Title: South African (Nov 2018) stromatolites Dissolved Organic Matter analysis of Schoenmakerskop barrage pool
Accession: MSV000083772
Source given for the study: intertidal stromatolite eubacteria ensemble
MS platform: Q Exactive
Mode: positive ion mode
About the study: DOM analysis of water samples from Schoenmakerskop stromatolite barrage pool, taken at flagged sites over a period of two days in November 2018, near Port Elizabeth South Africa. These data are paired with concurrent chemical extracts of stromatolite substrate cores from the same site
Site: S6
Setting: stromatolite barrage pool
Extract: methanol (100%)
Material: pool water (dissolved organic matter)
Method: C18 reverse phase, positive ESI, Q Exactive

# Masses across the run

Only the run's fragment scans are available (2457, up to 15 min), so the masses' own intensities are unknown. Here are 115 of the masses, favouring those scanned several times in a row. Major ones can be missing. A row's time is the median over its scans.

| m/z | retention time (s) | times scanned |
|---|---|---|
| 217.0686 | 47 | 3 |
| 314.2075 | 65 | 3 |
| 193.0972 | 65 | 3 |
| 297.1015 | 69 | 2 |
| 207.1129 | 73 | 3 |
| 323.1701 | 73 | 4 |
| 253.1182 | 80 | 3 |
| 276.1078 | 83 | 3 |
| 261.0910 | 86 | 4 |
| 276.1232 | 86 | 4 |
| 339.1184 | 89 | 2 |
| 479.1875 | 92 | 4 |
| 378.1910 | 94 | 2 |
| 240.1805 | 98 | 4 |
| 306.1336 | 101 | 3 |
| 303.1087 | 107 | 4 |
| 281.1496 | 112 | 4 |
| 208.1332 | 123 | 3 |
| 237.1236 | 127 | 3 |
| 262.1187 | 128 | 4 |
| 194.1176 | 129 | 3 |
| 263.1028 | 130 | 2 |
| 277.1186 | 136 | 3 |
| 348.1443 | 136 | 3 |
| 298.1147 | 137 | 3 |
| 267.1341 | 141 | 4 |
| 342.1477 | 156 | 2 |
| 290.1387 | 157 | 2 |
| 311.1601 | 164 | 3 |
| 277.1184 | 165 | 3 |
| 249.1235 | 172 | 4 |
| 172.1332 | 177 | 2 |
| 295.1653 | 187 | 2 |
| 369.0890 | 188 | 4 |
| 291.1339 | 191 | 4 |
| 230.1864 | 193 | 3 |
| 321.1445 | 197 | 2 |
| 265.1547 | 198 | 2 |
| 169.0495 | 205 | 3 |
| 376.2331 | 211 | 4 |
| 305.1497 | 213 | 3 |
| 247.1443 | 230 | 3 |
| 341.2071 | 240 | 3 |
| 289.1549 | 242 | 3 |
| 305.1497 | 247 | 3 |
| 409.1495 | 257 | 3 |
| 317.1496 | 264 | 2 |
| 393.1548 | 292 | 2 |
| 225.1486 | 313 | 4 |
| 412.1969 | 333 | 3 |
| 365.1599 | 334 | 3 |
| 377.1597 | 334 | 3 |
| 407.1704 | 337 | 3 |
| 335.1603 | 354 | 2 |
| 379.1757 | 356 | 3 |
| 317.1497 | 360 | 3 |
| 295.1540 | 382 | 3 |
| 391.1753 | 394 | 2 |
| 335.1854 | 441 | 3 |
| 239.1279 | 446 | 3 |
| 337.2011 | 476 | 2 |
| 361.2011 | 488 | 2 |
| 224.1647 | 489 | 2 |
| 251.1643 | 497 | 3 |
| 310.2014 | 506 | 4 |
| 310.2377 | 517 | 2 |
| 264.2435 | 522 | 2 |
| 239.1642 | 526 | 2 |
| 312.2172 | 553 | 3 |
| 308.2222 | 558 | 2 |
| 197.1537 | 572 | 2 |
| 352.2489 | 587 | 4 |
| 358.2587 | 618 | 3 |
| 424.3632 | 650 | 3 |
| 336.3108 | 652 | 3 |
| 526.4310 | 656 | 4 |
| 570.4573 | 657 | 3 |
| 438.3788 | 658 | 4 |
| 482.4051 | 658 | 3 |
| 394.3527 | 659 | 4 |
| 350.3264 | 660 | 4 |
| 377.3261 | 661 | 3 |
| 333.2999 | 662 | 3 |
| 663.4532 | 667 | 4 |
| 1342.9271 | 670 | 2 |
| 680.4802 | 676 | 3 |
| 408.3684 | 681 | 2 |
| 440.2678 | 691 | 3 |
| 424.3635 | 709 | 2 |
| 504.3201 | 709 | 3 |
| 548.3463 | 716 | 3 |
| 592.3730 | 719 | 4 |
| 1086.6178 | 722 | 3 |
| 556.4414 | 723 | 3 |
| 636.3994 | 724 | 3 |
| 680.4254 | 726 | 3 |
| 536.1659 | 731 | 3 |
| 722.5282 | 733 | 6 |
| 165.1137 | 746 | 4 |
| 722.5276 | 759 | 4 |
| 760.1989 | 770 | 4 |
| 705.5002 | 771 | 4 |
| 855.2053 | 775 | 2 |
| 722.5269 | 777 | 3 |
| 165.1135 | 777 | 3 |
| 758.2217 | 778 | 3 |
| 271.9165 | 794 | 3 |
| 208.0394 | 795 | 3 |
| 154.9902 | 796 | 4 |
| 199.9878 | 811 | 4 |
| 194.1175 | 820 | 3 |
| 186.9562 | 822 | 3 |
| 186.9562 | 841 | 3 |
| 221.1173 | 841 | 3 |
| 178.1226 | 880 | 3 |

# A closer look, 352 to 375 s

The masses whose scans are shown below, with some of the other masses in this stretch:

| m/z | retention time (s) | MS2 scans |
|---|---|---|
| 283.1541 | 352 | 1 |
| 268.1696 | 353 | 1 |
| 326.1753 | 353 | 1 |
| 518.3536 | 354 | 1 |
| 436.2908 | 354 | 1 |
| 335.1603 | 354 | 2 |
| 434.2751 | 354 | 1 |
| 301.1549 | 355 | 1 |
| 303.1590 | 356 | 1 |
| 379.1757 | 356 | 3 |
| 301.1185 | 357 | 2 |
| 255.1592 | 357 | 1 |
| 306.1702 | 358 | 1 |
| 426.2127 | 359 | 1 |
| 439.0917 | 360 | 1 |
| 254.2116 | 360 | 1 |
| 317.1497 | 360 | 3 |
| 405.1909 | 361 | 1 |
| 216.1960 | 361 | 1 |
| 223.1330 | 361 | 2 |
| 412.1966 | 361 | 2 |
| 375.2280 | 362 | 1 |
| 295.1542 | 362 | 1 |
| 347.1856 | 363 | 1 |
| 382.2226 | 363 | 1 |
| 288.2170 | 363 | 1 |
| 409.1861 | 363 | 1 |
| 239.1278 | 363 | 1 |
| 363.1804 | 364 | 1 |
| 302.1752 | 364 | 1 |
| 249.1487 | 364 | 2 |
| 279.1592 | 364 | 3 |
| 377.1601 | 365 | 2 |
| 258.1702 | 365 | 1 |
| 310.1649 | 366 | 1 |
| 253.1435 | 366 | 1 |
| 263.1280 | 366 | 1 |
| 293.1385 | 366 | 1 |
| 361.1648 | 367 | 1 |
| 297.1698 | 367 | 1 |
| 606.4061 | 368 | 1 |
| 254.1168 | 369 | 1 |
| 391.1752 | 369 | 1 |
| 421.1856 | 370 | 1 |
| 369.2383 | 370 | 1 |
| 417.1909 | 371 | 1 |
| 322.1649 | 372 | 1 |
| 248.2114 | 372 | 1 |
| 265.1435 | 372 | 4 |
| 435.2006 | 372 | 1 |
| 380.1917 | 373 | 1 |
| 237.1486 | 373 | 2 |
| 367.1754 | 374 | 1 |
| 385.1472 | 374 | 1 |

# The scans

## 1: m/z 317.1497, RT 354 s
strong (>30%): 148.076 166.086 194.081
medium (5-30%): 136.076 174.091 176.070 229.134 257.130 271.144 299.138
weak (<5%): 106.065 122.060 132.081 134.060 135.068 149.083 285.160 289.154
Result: C17H21N2O4+; most likely C17H20N2O4 as [M+H]+. No structure assigned.
Fragment ions: 299.138 C17H19N2O3+ (H2O lost); 289.154 C16H21N2O3+ (CO lost); 271.144 C16H19N2O2+ (CH2O2 lost); 229.134 C14H17N2O+ (C3H4O3 lost); 194.081 C10H12NO3+; 176.070 C10H10NO2+; 174.091 C11H12NO+; 166.086 C9H12NO2+; 148.076 C9H10NO+; 136.076 C8H10NO+; 134.060 C8H8NO+
Structure candidates for C17H20N2O4 [M+H]+, most likely first: Cc1c(C=O)[nH]c(Cc2[nH]c(C=O)c(C)c2CCC(=O)O)c1C (in silico) (0.13); Cc1c(C=O)[nH]c(Cc2[nH]c(C=O)c(CCC(=O)O)c2C)c1C (in silico) (0.03); not listed (0.84)

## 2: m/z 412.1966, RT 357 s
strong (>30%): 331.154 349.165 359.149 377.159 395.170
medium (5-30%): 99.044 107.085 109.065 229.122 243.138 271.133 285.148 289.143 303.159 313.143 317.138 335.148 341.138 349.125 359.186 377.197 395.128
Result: C20H30NO8+; most likely C20H26O8 as [M+NH4]+. No structure assigned.
Fragment ions: 395.170 C20H27O8+ (NH3 lost); 377.159 C20H25O7+ (H2O + NH3 lost); 359.149 C20H23O6+ (2 H2O + NH3 lost); 349.165 C19H25O6+ (CH5NO2 lost); 341.138 C20H21O5+; 335.148 C18H23O6+ (C2H7NO2 lost); 331.154 C19H23O5+; 317.138 C18H21O5+; 313.143 C19H21O4+; 303.159 C18H23O4+; 289.143 C17H21O4+; 285.148 C18H21O3+; 271.133 C17H19O3+; 243.138 C16H19O2+; 229.122 C15H17O2+; 109.065 C7H9O+; 107.085 C8H11+; 99.044 C5H7O2+

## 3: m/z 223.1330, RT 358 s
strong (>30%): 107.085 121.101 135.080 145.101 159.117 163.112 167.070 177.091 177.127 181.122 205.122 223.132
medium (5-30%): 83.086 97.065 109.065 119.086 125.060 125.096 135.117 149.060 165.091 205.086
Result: The ion is C13H19O3+.
Fragment ions: 223.132 precursor; 205.122 C13H17O2+ (H2O lost); 181.122 C11H17O2+ (C2H2O lost); 177.127 C12H17O+ (CH2O2 lost); 177.091 C11H13O2+ (C2H6O lost); 167.070 C9H11O3+ (C4H8 lost); 165.091 C10H13O2+ (C3H6O lost); 163.112 C11H15O+ (C2H4O2 lost); 159.117 C12H15+ (CH2O2 + H2O lost); 149.060 C9H9O2+ (C4H10O lost); 145.101 C11H13+ (C2H6O3 lost); 135.117 C10H15+ (C3H4O3 lost); 125.096 C8H13O+ (C5H6O2 lost); 125.060 C7H9O2+ (C6H10O lost); 119.086 C9H11+; 109.065 C7H9O+; 107.085 C8H11+; 97.065 C6H9O+; 83.086 C6H11+

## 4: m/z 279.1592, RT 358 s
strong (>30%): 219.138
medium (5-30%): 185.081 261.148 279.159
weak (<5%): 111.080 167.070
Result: The ion is C16H23O4+.
Fragment ions: 279.159 precursor; 261.148 C16H21O3+ (H2O lost); 219.138 C14H19O2+ (C2H4O2 lost); 185.081 C9H13O4+ (C7H10 lost)

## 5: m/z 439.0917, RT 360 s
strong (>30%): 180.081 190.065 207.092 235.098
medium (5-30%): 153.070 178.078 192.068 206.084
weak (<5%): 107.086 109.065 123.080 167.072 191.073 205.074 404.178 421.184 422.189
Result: Tentative formulas, best first: C17H19N4O8S+, score 0.61. Top candidate: [M+H]+ of C17H18N4O8S. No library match.

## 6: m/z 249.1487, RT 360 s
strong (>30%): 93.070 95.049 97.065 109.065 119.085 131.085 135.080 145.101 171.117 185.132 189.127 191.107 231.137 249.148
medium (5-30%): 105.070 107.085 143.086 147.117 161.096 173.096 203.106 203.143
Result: [M+H]+ of C15H20O3. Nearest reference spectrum Damsin, C=C1C(=O)OC2C1CCC(C)C1CCC(=O)C12C; the fit is partial, so an isomer is as likely. Class: Lipids and lipid-like molecules > Prenol lipids.
Fragment ions: 249.148 precursor; 231.137 C15H19O2+ (H2O lost); 203.143 C14H19O+ (CH2O2 lost); 191.107 C12H15O2+ (C3H6O lost); 189.127 C13H17O+ (C2H4O2 lost); 185.132 C14H17+ (CH2O2 + H2O lost); 173.096 C12H13O+ (C3H8O2 lost); 171.117 C13H15+ (C2H6O3 lost); 161.096 C11H13O+ (C4H8O2 lost); 147.117 C11H15+; 145.101 C11H13+; 143.086 C11H11+; 131.085 C10H11+; 119.085 C9H11+; 109.065 C7H9O+; 107.085 C8H11+; 105.070 C8H9+; 97.065 C6H9O+; 93.070 C7H9+

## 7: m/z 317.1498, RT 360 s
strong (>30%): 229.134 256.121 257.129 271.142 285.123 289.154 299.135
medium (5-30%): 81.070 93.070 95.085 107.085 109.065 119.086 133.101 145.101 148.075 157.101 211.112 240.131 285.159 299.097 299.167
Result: Mass differences fit CO to 289.154, CH4O to 285.123, C2H4O2 to 257.129. Small ions: 157.101 C12H13+, 145.101 C11H13+, 133.101 C10H13+, 119.086 C9H11+, 109.065 C7H9O+, 107.085 C8H11+, 95.085 C7H11+, 93.070 C7H9+, 81.070 C6H9+. No confident formula. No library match.

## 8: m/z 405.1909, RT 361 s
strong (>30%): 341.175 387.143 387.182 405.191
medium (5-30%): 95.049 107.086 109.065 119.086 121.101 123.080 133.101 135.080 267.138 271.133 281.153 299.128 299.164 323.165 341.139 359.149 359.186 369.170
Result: C22H29O7+; most likely C22H28O7 as [M+H]+. No structure assigned.
Fragment ions: 405.191 precursor; 369.170 C22H25O5+ (2 H2O lost); 359.186 C21H27O5+ (CH2O2 lost); 359.149 C20H23O6+ (C2H6O lost); 341.175 C21H25O4+ (CH2O2 + H2O lost); 341.139 C20H21O5+; 323.165 C21H23O3+; 299.164 C19H23O3+; 299.128 C18H19O4+; 281.153 C19H21O2+; 271.133 C17H19O3+; 267.138 C18H19O2+; 133.101 C10H13+; 119.086 C9H11+; 109.065 C7H9O+; 107.086 C8H11+; 95.049 C6H7O+

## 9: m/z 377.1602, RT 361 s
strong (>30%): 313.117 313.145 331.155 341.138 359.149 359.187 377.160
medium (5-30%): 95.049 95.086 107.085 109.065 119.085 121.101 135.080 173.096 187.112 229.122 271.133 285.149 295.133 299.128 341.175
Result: Comes out with scan 2, and the two masses fit one molecule, C20H26O8, as [M+NH4]+ there and [M+H-H2O]+ here. That would make the ion C20H25O7+.
Fragment ions: 377.160 precursor; 359.149 C20H23O6+ (H2O lost); 341.138 C20H21O5+ (2 H2O lost); 331.155 C19H23O5+ (CH2O2 lost); 299.128 C18H19O4+ (C2H6O3 lost); 295.133 C19H19O3+; 285.149 C18H21O3+ (C2H4O4 lost); 271.133 C17H19O3+; 229.122 C15H17O2+; 187.112 C13H15O+; 173.096 C12H13O+; 119.085 C9H11+; 109.065 C7H9O+; 107.085 C8H11+; 95.086 C7H11+; 95.049 C6H7O+
Structure candidates for C20H24O7 [M+H]+, most likely first: Ailanthone, C=C1C(O)C2(O)OCC34C(CC5C(C)=CC(=O)C(O)C5(C)C23)OC(=O)CC14 (0.34); not listed (0.66)

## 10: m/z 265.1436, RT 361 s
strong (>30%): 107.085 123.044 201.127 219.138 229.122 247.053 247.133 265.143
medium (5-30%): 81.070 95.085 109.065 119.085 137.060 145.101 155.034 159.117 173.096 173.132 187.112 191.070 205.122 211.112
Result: The ion is C15H21O4+. Likely class: Prenol lipids.
Fragment ions: 265.143 precursor; 247.133 C15H19O3+ (H2O lost); 229.122 C15H17O2+ (2 H2O lost); 219.138 C14H19O2+ (CH2O2 lost); 211.112 C15H15O+ (3 H2O lost); 205.122 C13H17O2+ (C2H4O2 lost); 201.127 C14H17O+ (CH2O2 + H2O lost); 191.070 C11H11O3+ (C4H10O lost); 187.112 C13H15O+ (C2H6O3 lost); 173.132 C13H17+ (C2H4O4 lost); 173.096 C12H13O+ (C3H8O3 lost); 159.117 C12H15+; 155.034 C7H7O4+; 145.101 C11H13+; 137.060 C8H9O2+; 123.044 C7H7O2+; 119.085 C9H11+; 109.065 C7H9O+; 107.085 C8H11+; 95.085 C7H11+; 81.070 C6H9+

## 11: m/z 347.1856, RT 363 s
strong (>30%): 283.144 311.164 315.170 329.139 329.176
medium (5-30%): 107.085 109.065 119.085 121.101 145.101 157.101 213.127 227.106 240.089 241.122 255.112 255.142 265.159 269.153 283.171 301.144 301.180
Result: Mass differences fit H2O to 329.176, 2 H2O to 311.164, CH2O2 to 301.180, C2H6O to 301.144. Small ions: 157.101 C12H13+, 145.101 C11H13+, 119.085 C9H11+, 109.065 C7H9O+, 107.085 C8H11+. No confident formula. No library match.

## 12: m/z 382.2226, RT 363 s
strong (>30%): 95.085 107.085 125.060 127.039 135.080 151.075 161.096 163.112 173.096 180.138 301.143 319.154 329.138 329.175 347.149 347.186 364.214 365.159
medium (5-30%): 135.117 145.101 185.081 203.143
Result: The ion is C20H32NO6+.
Fragment ions: 347.186 C20H27O5+ (H2O + NH3 lost); 329.175 C20H25O4+ (2 H2O + NH3 lost); 319.154 C18H23O5+; 301.143 C18H21O4+; 203.143 C14H19O+; 185.081 C9H13O4+; 180.138 C11H18NO+; 173.096 C12H13O+; 163.112 C11H15O+; 161.096 C11H13O+; 151.075 C9H11O2+; 145.101 C11H13+; 135.117 C10H15+; 127.039 C6H7O3+; 125.060 C7H9O2+; 107.085 C8H11+; 95.085 C7H11+

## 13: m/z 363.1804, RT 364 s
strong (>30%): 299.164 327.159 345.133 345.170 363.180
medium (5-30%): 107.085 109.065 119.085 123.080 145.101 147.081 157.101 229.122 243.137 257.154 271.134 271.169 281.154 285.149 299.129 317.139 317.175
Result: C20H27O6+; most likely C20H26O6 as [M+H]+. No structure assigned.
Fragment ions: 363.180 precursor; 345.170 C20H25O5+ (H2O lost); 327.159 C20H23O4+ (2 H2O lost); 317.175 C19H25O4+ (CH2O2 lost); 317.139 C18H21O5+ (C2H6O lost); 299.164 C19H23O3+ (CH2O2 + H2O lost); 285.149 C18H21O3+ (C2H6O3 lost); 281.154 C19H21O2+; 271.169 C18H23O2+ (C2H4O4 lost); 271.134 C17H19O3+ (C3H8O3 lost); 257.154 C17H21O2+; 243.137 C16H19O2+; 229.122 C15H17O2+; 157.101 C12H13+; 147.081 C10H11O+; 145.101 C11H13+; 119.085 C9H11+; 109.065 C7H9O+; 107.085 C8H11+

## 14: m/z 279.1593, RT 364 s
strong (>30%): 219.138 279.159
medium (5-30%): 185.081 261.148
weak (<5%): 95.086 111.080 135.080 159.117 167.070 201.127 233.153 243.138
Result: The ion is C16H23O4+.
Fragment ions: 279.159 precursor; 261.148 C16H21O3+ (H2O lost); 219.138 C14H19O2+ (C2H4O2 lost); 185.081 C9H13O4+ (C7H10 lost); 111.080 C7H11O+

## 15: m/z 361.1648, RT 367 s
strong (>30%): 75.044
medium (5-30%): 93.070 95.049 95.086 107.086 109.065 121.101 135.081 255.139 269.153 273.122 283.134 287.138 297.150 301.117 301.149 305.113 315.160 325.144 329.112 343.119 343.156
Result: Mass differences fit CH2O2 to 315.160, CH2O2 + H2O to 297.150. Small ions: 109.065 C7H9O+, 107.086 C8H11+, 95.086 C7H11+, 95.049 C6H7O+, 93.070 C7H9+, 75.044 C3H7O2+. No confident formula. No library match.

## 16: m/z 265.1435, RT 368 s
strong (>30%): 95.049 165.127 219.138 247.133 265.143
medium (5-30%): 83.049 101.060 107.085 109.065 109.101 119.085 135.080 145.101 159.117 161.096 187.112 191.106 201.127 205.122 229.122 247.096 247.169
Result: The ion is C15H21O4+.
Fragment ions: 265.143 precursor; 247.133 C15H19O3+ (H2O lost); 229.122 C15H17O2+ (2 H2O lost); 219.138 C14H19O2+ (CH2O2 lost); 205.122 C13H17O2+ (C2H4O2 lost); 201.127 C14H17O+ (CH2O2 + H2O lost); 191.106 C12H15O2+ (C3H6O2 lost); 187.112 C13H15O+ (C2H6O3 lost); 165.127 C11H17O+; 161.096 C11H13O+; 159.117 C12H15+; 145.101 C11H13+; 119.085 C9H11+; 109.101 C8H13+; 109.065 C7H9O+; 107.085 C8H11+; 101.060 C5H9O2+; 95.049 C6H7O+; 83.049 C5H7O+

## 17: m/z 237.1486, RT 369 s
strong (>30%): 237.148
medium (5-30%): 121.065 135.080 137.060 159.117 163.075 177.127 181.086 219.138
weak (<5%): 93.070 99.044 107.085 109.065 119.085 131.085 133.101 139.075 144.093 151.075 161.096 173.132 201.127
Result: The ion is C14H21O3+.
Fragment ions: 237.148 precursor; 219.138 C14H19O2+ (H2O lost); 201.127 C14H17O+ (2 H2O lost); 181.086 C10H13O3+ (C4H8 lost); 177.127 C12H17O+ (C2H4O2 lost); 173.132 C13H17+ (CH2O2 + H2O lost); 163.075 C10H11O2+ (C4H10O lost); 161.096 C11H13O+ (C3H8O2 lost); 159.117 C12H15+ (C2H6O3 lost); 151.075 C9H11O2+ (C5H10O lost); 139.075 C8H11O2+ (C6H10O lost); 137.060 C8H9O2+; 133.101 C10H13+; 131.085 C10H11+; 121.065 C8H9O+; 119.085 C9H11+; 109.065 C7H9O+; 107.085 C8H11+; 99.044 C5H7O2+; 93.070 C7H9+

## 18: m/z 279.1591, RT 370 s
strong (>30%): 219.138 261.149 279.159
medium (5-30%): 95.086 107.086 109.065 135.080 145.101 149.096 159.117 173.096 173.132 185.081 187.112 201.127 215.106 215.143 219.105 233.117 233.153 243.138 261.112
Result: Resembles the [M+H-H2O]+ spectrum of artemisinin (CC1CCC2C(C)C(=O)OC3OC4(C)CCC1C32OO4, m/z 265.1434); the precursor differs by +CH2. Ion formula C16H23O4+. The formula is firmer than the structure.
Fragment ions: 279.159 precursor; 261.149 C16H21O3+ (H2O lost); 243.138 C16H19O2+ (2 H2O lost); 233.153 C15H21O2+ (CH2O2 lost); 219.138 C14H19O2+ (C2H4O2 lost); 215.143 C15H19O+ (CH2O2 + H2O lost); 201.127 C14H17O+ (C2H6O3 lost); 187.112 C13H15O+ (C3H8O3 lost); 173.132 C13H17+; 173.096 C12H13O+; 159.117 C12H15+; 149.096 C10H13O+; 145.101 C11H13+; 109.065 C7H9O+; 107.086 C8H11+; 95.086 C7H11+

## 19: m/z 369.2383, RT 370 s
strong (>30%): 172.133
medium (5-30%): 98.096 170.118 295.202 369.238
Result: [M+H]+ of C19H32N2O5; probably Perindopril, CCCC(NC(C)C(=O)N1C(C(=O)O)CC2CCCCC21)C(=O)OCC or a near isomer. Likely class: Carboxylic acids and derivatives.
Fragment ions: 369.238 precursor; 295.202 C16H27N2O3+ (C3H6O2 lost); 172.133 C9H18NO2+; 170.118 C9H16NO2+; 98.096 C6H12N+

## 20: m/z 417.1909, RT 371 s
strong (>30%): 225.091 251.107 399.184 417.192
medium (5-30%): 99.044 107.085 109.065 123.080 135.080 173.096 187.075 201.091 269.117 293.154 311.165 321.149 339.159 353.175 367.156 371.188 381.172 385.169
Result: The ion is C23H29O7+.
Fragment ions: 417.192 precursor; 353.175 C22H25O4+ (CH2O2 + H2O lost); 339.159 C21H23O4+ (C2H6O3 lost); 321.149 C21H21O3+; 311.165 C20H23O3+; 293.154 C20H21O2+; 269.117 C17H17O3+; 251.107 C17H15O2+; 225.091 C15H13O2+; 201.091 C13H13O2+; 187.075 C12H11O2+; 173.096 C12H13O+; 109.065 C7H9O+; 107.085 C8H11+; 99.044 C5H7O2+

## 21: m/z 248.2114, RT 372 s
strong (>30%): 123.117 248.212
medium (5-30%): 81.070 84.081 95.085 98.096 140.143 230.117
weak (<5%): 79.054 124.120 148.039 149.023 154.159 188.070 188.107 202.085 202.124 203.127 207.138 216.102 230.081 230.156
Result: C15H26N3+; most likely C15H25N3 as [M+H]+. No structure assigned.
Fragment ions: 248.212 precursor; 154.159 C10H20N+ (C5H6N2 lost); 140.143 C9H18N+; 123.117 C9H15+; 98.096 C6H12N+; 95.085 C7H11+; 84.081 C5H10N+; 81.070 C6H9+; 79.054 C6H7+

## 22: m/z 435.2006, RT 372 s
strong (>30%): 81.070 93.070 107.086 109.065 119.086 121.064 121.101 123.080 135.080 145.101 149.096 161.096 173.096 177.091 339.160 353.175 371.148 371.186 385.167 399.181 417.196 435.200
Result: Tentative composition C23H31O8+. A better scan would help confirm this.
Fragment ions: 435.200 precursor; 371.148 C21H23O6+; 353.175 C22H25O4+; 339.160 C21H23O4+; 177.091 C11H13O2+; 173.096 C12H13O+; 161.096 C11H13O+; 149.096 C10H13O+; 145.101 C11H13+; 121.064 C8H9O+; 119.086 C9H11+; 109.065 C7H9O+; 107.086 C8H11+; 93.070 C7H9+; 81.070 C6H9+

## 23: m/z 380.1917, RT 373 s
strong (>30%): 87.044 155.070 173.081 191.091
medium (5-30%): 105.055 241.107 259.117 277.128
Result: Likely CC(O)CC(=O)OC(C)CC(=O)OC(C)CC(=O)OC(C)CC(=O)O (C16H26O9, [M+NH4]+). Likely class: Carboxylic acids and derivatives.
Fragment ions: 277.128 C12H21O7+; 259.117 C12H19O6+; 191.091 C8H15O5+; 173.081 C8H13O4+; 155.070 C8H11O3+; 105.055 C4H9O3+; 87.044 C4H7O2+
Structure candidates for C16H26O9 [M+NH4]+, most likely first: CC(O)CC(=O)OC(C)CC(=O)OC(C)CC(=O)OC(C)CC(=O)O (0.71); not listed (0.29)

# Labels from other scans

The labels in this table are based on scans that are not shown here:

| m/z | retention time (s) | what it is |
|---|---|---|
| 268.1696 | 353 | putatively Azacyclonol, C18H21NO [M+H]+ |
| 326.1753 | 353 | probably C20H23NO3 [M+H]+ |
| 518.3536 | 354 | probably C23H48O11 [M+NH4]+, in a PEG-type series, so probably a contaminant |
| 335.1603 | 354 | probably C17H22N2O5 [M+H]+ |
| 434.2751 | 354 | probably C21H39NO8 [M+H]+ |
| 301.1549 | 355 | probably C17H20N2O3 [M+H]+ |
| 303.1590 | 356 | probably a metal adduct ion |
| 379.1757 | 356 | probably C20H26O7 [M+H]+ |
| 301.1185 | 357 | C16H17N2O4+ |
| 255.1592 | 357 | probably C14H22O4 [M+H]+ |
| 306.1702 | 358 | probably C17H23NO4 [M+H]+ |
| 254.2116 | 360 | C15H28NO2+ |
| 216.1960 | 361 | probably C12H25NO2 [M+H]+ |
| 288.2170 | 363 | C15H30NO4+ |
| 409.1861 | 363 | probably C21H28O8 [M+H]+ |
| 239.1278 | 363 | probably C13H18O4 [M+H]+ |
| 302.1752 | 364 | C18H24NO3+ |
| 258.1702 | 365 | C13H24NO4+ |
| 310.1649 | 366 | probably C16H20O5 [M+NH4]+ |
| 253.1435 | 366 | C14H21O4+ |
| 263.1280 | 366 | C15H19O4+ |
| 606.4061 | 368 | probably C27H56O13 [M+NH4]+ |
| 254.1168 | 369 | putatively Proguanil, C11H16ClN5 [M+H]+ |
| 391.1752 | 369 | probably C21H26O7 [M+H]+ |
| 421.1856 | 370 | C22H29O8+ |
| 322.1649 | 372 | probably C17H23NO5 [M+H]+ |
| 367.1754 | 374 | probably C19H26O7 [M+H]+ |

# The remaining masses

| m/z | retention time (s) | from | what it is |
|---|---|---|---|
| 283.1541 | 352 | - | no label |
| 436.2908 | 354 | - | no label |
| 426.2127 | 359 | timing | probably [M+NH4]+ of the molecule that gives 409.1861 (C21H28O8) |
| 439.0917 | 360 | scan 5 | no label |
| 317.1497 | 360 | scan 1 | probably C17H20N2O4 [M+H]+ |
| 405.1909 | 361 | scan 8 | probably C22H28O7 [M+H]+ |
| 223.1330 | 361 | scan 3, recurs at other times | C13H19O3+ (perhaps background, or a peak's tail) |
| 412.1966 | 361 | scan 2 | probably C20H26O8 [M+NH4]+ |
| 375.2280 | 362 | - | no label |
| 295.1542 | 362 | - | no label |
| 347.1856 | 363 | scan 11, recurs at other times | no label (perhaps background, or a peak's tail) |
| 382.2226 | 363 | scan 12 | C20H32NO6+ |
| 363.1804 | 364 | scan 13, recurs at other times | probably C20H26O6 [M+H]+ (perhaps background, or a peak's tail) |
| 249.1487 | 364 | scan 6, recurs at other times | tentatively Damsin or an isomer, C15H20O3 [M+H]+ (perhaps background, or a peak's tail) |
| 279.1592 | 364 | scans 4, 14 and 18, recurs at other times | C16H23O4+ (perhaps background, or a peak's tail) |
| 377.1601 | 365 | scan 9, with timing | probably [M+H-H2O]+ of the molecule that gives 412.1966 (C20H26O8) |
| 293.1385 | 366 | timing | probably [M+H]+ of the molecule that gives 310.1649 (C16H20O5) |
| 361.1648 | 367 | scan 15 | no label |
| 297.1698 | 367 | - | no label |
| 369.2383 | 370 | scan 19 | likely Perindopril or an isomer, C19H32N2O5 [M+H]+ |
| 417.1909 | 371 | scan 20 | C23H29O7+ |
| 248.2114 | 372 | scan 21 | probably C15H25N3 [M+H]+ |
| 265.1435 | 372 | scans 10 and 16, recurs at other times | C15H21O4+ (perhaps background, or a peak's tail) |
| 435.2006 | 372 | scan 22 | tentatively C23H31O8+ |
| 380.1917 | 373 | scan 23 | likely CC(O)CC(=O)OC(C)CC(=O)OC(C)CC(=O)OC(C)CC(=O)O, C16H26O9 [M+NH4]+ |
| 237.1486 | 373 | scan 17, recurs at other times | C14H21O3+ (perhaps background, or a peak's tail) |
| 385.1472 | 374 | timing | probably [M+Na]+ of the molecule that gives 380.1917 (C16H26O9) |

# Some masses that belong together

- At 361 s, 2 masses probably come from one molecule, C20H26O8: 412.1966 [M+NH4]+ and 377.1601 [M+H-H2O]+.
- At 363 s, 2 masses probably come from one molecule, C21H28O8: 409.1861 [M+H]+ and 426.2127 [M+NH4]+.
- At 366 s, 2 masses probably come from one molecule, C16H20O5: 310.1649 [M+NH4]+ and 293.1385 [M+H]+.
- At 373 s, 2 masses probably come from one molecule, likely CC(O)CC(=O)OC(C)CC(=O)OC(C)CC(=O)OC(C)CC(=O)O (C16H26O9): 380.1917 [M+NH4]+ and 385.1472 [M+Na]+.